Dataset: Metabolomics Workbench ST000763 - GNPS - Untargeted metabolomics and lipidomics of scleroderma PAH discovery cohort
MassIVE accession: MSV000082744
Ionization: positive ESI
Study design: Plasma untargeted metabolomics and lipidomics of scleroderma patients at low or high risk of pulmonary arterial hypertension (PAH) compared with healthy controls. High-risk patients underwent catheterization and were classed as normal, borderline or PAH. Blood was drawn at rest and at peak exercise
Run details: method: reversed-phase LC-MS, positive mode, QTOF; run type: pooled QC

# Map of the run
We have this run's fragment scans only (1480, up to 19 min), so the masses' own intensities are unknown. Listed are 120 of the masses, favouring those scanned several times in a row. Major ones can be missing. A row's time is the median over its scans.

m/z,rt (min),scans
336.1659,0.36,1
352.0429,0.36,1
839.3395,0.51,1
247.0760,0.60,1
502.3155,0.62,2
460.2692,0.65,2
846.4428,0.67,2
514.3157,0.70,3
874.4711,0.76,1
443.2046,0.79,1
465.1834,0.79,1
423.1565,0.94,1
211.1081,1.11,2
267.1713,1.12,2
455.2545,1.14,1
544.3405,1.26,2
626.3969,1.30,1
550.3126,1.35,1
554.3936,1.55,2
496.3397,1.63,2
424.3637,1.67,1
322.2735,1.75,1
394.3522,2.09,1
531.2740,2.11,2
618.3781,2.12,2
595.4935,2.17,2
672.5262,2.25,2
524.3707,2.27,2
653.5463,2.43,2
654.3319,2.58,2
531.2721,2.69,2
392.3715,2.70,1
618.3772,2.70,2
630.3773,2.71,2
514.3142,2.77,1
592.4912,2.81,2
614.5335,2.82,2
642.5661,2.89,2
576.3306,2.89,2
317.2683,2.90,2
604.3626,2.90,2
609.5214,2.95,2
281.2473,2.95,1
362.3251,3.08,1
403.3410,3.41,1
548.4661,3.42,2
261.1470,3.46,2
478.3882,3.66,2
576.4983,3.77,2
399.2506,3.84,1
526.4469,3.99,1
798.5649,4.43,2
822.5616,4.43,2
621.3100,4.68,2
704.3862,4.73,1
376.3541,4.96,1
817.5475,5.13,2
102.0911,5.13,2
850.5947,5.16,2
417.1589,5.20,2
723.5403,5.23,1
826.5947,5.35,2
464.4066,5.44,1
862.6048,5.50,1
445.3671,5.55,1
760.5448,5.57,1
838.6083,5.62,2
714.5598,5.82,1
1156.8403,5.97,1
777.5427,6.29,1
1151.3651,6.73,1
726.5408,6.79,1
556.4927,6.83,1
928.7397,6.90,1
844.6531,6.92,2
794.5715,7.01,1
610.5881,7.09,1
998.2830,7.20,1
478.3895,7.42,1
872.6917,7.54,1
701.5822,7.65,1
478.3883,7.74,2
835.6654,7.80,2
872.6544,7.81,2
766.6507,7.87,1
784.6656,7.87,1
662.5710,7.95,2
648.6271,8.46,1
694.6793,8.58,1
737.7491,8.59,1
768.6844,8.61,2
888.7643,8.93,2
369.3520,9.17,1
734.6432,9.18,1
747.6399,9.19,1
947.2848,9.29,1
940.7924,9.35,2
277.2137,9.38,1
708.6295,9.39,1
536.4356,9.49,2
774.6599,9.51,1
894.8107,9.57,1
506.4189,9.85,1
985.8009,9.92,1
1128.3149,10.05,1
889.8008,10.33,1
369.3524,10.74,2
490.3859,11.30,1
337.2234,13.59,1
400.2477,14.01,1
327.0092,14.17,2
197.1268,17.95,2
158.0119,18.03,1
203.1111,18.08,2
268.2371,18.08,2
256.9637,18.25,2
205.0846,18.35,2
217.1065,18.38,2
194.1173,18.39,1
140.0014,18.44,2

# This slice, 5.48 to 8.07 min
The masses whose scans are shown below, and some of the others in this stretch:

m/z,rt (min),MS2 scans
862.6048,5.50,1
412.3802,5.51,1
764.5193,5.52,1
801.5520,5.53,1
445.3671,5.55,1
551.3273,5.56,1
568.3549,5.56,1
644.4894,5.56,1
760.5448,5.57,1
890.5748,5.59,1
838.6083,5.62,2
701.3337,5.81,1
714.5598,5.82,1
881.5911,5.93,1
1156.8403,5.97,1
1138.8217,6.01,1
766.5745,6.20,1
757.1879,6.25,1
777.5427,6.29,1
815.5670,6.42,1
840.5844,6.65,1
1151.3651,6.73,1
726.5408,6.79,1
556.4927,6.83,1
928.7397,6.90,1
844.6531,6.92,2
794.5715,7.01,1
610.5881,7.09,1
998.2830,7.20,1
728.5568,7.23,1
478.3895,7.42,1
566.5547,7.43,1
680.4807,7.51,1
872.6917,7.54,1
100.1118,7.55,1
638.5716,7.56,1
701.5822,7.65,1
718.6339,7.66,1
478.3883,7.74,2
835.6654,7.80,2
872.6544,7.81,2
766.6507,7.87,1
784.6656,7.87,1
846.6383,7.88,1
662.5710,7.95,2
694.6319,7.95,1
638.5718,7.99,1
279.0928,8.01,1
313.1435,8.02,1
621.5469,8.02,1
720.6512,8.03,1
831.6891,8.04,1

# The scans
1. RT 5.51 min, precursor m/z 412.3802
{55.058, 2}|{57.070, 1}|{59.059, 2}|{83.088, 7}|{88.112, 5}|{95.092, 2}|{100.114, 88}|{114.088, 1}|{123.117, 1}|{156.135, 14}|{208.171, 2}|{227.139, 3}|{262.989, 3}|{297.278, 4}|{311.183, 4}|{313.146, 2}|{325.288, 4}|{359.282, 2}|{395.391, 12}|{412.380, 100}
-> Best ion formula, uncertain: C25H50NO3+. A better scan would help confirm this.

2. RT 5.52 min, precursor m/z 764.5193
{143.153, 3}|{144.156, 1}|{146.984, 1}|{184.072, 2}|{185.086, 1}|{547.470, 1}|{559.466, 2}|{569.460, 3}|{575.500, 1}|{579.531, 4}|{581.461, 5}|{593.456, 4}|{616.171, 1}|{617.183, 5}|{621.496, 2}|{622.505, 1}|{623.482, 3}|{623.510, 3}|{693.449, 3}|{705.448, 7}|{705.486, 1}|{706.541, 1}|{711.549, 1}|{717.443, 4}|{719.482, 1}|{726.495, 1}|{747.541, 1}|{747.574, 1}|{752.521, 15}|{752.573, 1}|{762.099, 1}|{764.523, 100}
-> Likely formula C41H76NO8P ([M+Na]+, ion C41H76NNaO8P+). Confidence 0.85. Likely class: Glycerophospholipids. A better scan would help confirm this.
Annotated peaks: 146.984 = C4H4O4P+ | 547.470 = C33H64NaO4+ | 569.460 = C37H61O4+ | 575.500 = C35H68NaO4+ (C6H8NO4P lost) | 623.482 = C37H68O5P+ (C4H8NNaO3 lost) | 693.449 = C37H67NaO8P+ (C4H9N lost) | 705.448 = C38H67NaO8P+ (C3H9N lost) | 764.523 = precursor

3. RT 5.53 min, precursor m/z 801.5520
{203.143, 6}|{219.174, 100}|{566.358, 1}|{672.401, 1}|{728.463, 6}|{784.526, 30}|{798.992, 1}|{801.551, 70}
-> Tentatively Irganox 3114, CC(C)(C)c1cc(Cn2c(=O)n(Cc3cc(C(C)(C)C)c(O)c(C(C)(C)C)c3)c(=O)n(Cc3cc(C(C)(C)C)c(O)c(C(C)(C)C)c3)c2=O)cc(C(C)(C)C)c1O (C48H69N3O6, [M+NH4]+). Confidence 0.66. Likely class: Benzene and substituted derivatives.
Annotated peaks: 203.143 = C14H19O+ | 219.174 = C15H23O+ | 728.463 = C44H62N3O6+ (C4H11N lost) | 784.526 = C48H70N3O6+ (NH3 lost) | 801.551 = precursor
Chance of each structure for C48H69N3O6 [M+NH4]+: Irganox 3114, CC(C)(C)c1cc(Cn2c(=O)n(Cc3cc(C(C)(C)C)c(O)c(C(C)(C)C)c3)c(=O)n(Cc3cc(C(C)(C)C)c(O)c(C(C)(C)C)c3)c2=O)cc(C(C)(C)C)c1O, p=0.66 | not listed, p=0.34

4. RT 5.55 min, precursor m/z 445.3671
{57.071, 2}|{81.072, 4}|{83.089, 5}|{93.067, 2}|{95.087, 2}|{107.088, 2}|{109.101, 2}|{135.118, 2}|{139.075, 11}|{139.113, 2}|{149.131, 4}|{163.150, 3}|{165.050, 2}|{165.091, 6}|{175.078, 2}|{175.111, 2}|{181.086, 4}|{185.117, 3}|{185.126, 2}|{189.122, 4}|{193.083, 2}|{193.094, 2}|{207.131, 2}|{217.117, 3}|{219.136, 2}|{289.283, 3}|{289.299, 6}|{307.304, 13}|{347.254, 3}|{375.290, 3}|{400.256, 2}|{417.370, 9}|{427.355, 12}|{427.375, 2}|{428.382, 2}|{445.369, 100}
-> Best ion formula, uncertain: C29H49O3+.

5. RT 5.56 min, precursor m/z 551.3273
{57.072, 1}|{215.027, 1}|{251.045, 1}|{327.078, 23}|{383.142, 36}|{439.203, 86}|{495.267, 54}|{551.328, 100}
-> Tentatively bis(2,4-ditert-butylphenyl) phenyl phosphate, CC(C)(C)c1ccc(OP(=O)(Oc2ccccc2)Oc2ccc(C(C)(C)C)cc2C(C)(C)C)c(C(C)(C)C)c1 (C34H47O4P, [M+H]+). Confidence 0.55. Likely class: Organic phosphoric acids and derivatives.
Annotated peaks: 327.078 = C18H16O4P+ | 383.142 = C22H24O4P+ (C12H24 lost) | 439.203 = C26H32O4P+ (C8H16 lost) | 495.267 = C30H40O4P+ (C4H8 lost) | 551.328 = precursor
Chance of each structure for C34H47O4P [M+H]+: bis(2,4-ditert-butylphenyl) phenyl phosphate, CC(C)(C)c1ccc(OP(=O)(Oc2ccccc2)Oc2ccc(C(C)(C)C)cc2C(C)(C)C)c(C(C)(C)C)c1, p=0.55 | not listed, p=0.45

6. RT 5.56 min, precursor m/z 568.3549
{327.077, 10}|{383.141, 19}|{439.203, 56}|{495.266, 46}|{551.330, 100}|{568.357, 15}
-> Elutes with scan 5, and the two masses fit one molecule, C34H47O4P, as [M+H]+ there and [M+NH4]+ here. So this ion is probably C34H51NO4P+.
Annotated peaks: 327.077 = C18H16O4P+ | 383.141 = C22H24O4P+ (C12H27N lost) | 439.203 = C26H32O4P+ (C8H19N lost) | 495.266 = C30H40O4P+ (C4H11N lost) | 551.330 = C34H48O4P+ (NH3 lost) | 568.357 = precursor
Chance of each structure for C34H47O4P [M+NH4]+: bis(2,4-ditert-butylphenyl) phenyl phosphate, CC(C)(C)c1ccc(OP(=O)(Oc2ccccc2)Oc2ccc(C(C)(C)C)cc2C(C)(C)C)c(C(C)(C)C)c1, p=0.22 | CC(C)(C)c1ccc(OP(=O)(Oc2ccc(C(C)(C)C)cc2)Oc2ccc(C(C)(C)C)cc2C(C)(C)C)cc1 (in silico), p=0.12 | not listed, p=0.66

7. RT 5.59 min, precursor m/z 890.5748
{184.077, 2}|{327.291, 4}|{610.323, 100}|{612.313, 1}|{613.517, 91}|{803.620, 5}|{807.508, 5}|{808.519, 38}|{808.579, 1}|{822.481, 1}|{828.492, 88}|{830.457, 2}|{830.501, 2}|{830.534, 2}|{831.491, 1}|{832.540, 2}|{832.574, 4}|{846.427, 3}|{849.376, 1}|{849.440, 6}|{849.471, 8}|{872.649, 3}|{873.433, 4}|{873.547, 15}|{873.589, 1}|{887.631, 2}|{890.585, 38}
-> The ion is C46H85NO13P+.

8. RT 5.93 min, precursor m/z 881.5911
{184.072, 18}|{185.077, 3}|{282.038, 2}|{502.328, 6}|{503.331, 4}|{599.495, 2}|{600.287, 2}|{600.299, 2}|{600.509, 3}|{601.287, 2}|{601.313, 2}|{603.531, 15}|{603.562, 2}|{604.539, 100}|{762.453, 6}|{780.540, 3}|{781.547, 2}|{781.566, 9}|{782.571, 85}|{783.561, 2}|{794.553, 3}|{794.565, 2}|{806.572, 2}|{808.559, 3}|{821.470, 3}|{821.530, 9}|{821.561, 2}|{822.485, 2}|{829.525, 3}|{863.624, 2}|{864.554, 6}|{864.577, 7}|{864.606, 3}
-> Best ion formula, uncertain: C45H87NO13P+. The selected precursor is its M+1 isotope peak.

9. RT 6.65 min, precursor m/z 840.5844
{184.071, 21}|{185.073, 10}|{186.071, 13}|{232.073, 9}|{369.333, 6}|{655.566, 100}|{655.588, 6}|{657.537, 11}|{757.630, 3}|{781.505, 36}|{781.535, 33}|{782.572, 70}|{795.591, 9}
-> Probably PC O-40:7, C48H84NO7P, as [M+Na]+. This ion alone may not settle the call. Confidence 0.73.
Annotated peaks: 781.535 = C45H77NNaO6P+•

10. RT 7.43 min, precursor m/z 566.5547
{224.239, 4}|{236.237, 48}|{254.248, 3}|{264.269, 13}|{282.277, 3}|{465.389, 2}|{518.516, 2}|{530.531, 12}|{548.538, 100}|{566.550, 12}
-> The ion is C36H72NO3+.

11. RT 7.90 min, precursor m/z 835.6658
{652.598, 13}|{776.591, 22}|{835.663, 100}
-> Lipid SM 42:2;O2 (C47H93N2O6P, [M+Na]+); chains and positions are not fixed. Confidence 0.95.
Annotated peaks: 776.591 = C44H84NNaO6P+ (C3H9N lost) | 835.663 = precursor

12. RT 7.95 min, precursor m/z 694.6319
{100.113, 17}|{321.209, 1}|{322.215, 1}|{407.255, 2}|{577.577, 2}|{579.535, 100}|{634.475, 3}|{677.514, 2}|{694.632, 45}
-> Best ion formula, uncertain: C43H84NO5+. Confidence 0.70.
Annotated peaks: 100.113 = C6H14N+ | 579.535 = C37H71O4+ (C6H13NO lost) | 694.632 = precursor

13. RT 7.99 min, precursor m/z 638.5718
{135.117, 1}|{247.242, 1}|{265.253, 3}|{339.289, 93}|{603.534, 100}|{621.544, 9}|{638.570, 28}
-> diacylglycerol; DG 18:1_18:1; C39H72O5; [M+NH4]+.
Annotated peaks: 339.289 = C21H39O3+ | 603.534 = C39H71O4+ (H2O + NH3 lost) | 621.544 = C39H73O5+ (NH3 lost) | 638.570 = precursor

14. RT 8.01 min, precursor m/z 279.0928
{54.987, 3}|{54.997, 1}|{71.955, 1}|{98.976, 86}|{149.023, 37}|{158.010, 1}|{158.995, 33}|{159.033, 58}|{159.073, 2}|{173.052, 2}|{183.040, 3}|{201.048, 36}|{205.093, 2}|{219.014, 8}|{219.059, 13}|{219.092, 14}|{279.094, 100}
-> Reads as metal adduct ion. Confidence 0.62.

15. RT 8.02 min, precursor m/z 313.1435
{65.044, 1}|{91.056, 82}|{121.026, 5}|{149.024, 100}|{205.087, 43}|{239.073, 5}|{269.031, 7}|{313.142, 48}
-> [M+H]+ of C19H20O4; probably Benzyl butyl phthalate, CCCCOC(=O)c1ccccc1C(=O)OCc1ccccc1 or a near isomer. Confidence 0.80. Likely class: Benzene and substituted derivatives. A better scan would help confirm this.
Annotated peaks: 149.024 = C8H5O3+ (C11H16O lost) | 205.087 = C12H13O3+ (C7H8O lost) | 313.142 = precursor

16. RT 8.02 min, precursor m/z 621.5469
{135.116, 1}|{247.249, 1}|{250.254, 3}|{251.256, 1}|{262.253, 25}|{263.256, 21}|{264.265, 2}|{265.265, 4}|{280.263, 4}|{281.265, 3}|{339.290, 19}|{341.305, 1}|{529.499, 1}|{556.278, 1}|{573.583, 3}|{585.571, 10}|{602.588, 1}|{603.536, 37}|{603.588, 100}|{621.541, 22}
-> Comes out with scan 13, and the two masses fit one molecule, C39H72O5, as [M+NH4]+ there and [M+H]+ here. So this ion is probably C39H73O5+.

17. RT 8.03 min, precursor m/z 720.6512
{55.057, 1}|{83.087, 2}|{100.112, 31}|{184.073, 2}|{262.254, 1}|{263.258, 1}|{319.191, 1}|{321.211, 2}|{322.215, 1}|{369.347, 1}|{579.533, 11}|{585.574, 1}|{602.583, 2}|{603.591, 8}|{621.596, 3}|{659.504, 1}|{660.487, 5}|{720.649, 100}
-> Likely formula C45H85NO5 ([M+H]+, ion C45H86NO5+). Confidence 0.70.
Annotated peaks: 100.112 = C6H14N+ | 262.254 = C18H32N+ | 579.533 = C37H71O4+ (C8H15NO lost) | 621.596 = C44H77O+ | 720.649 = precursor
Chance of each structure for C45H85NO5 [M+H]+: CCCCCCCCC=CCCCCCCCC(=O)OCC(COCCN(CC)CC)OC(=O)CCCCCCCC=CCCCCCCCC, p=0.25 | not listed, p=0.75

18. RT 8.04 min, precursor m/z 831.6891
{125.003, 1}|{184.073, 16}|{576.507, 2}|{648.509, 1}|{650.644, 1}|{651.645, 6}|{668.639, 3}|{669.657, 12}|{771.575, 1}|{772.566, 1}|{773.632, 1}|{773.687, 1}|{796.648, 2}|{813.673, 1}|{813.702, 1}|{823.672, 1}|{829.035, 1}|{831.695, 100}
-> Likely formula C47H95N2O7P ([M+H]+, ion C47H96N2O7P+). A better scan would help confirm this. Confidence 0.86.
Annotated peaks: 184.073 = C5H15NO4P+ | 669.657 = C46H85O2+ | 773.687 = C45H94N2O5P+ (C2H2O2 lost) | 831.695 = precursor

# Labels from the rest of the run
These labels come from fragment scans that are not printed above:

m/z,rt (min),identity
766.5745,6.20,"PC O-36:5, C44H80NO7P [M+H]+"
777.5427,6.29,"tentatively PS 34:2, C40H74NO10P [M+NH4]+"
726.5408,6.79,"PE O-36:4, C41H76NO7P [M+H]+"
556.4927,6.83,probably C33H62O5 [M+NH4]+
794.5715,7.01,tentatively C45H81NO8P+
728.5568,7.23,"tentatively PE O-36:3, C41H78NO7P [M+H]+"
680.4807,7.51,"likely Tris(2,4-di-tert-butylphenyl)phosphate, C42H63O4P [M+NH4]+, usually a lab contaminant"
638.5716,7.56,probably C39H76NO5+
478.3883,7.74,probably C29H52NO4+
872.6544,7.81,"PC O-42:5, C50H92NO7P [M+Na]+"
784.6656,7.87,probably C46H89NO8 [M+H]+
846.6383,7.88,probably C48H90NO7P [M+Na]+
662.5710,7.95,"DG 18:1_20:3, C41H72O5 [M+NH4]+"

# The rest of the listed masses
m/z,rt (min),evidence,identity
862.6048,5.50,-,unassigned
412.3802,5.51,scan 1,tentatively C25H50NO3+
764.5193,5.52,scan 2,probably C41H76NO8P [M+Na]+
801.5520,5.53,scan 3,"tentatively Irganox 3114, C48H69N3O6 [M+NH4]+, usually a lab contaminant"
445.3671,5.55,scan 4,tentatively C29H49O3+
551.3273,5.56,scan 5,"tentatively bis(2,4-ditert-butylphenyl) phenyl phosphate, C34H47O4P [M+H]+, usually a lab contaminant"
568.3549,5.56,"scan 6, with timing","probably [M+NH4]+ of the molecule that gives 551.3273 (tentatively bis(2,4-ditert-butylphenyl) phenyl phosphate), usually a lab contaminant"
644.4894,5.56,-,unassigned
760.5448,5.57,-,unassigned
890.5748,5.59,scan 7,probably C46H85NO13P+
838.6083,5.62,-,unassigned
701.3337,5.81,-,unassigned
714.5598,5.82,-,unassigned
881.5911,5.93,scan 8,perhaps an isotope peak of C45H87NO13P+
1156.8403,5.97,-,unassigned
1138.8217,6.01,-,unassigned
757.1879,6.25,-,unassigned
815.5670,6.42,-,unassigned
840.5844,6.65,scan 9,"likely PC O-40:7, C48H84NO7P [M+Na]+"
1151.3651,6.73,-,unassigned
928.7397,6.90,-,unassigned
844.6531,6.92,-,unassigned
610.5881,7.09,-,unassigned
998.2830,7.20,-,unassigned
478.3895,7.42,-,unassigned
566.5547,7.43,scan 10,probably C36H72NO3+
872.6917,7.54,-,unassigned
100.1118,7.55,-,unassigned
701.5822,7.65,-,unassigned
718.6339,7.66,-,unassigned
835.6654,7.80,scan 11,"SM 42:2;O2, C47H93N2O6P [M+Na]+"
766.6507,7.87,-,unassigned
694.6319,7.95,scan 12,tentatively C43H84NO5+
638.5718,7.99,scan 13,"DG 18:1_18:1, C39H72O5 [M+NH4]+"
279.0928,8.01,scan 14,probably a metal adduct ion
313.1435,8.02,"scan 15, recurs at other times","likely Benzyl butyl phthalate or an isomer, C19H20O4 [M+H]+, usually a lab contaminant (perhaps background, or a peak's tail)"
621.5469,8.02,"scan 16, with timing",probably [M+H]+ of the molecule that gives 638.5718 (DG 18:1_18:1)
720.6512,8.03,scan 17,probably C45H85NO5 [M+H]+
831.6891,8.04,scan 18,probably C47H95N2O7P [M+H]+

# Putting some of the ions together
- At 5.56 min, 2 masses probably come from one molecule, tentatively bis(2,4-ditert-butylphenyl) phenyl phosphate (C34H47O4P), usually a lab contaminant: 551.3273 [M+H]+ and 568.3549 [M+NH4]+.
- At 7.99 min, 2 masses probably come from one molecule, DG 18:1_18:1 (C39H72O5): 638.5718 [M+NH4]+ and 621.5469 [M+H]+.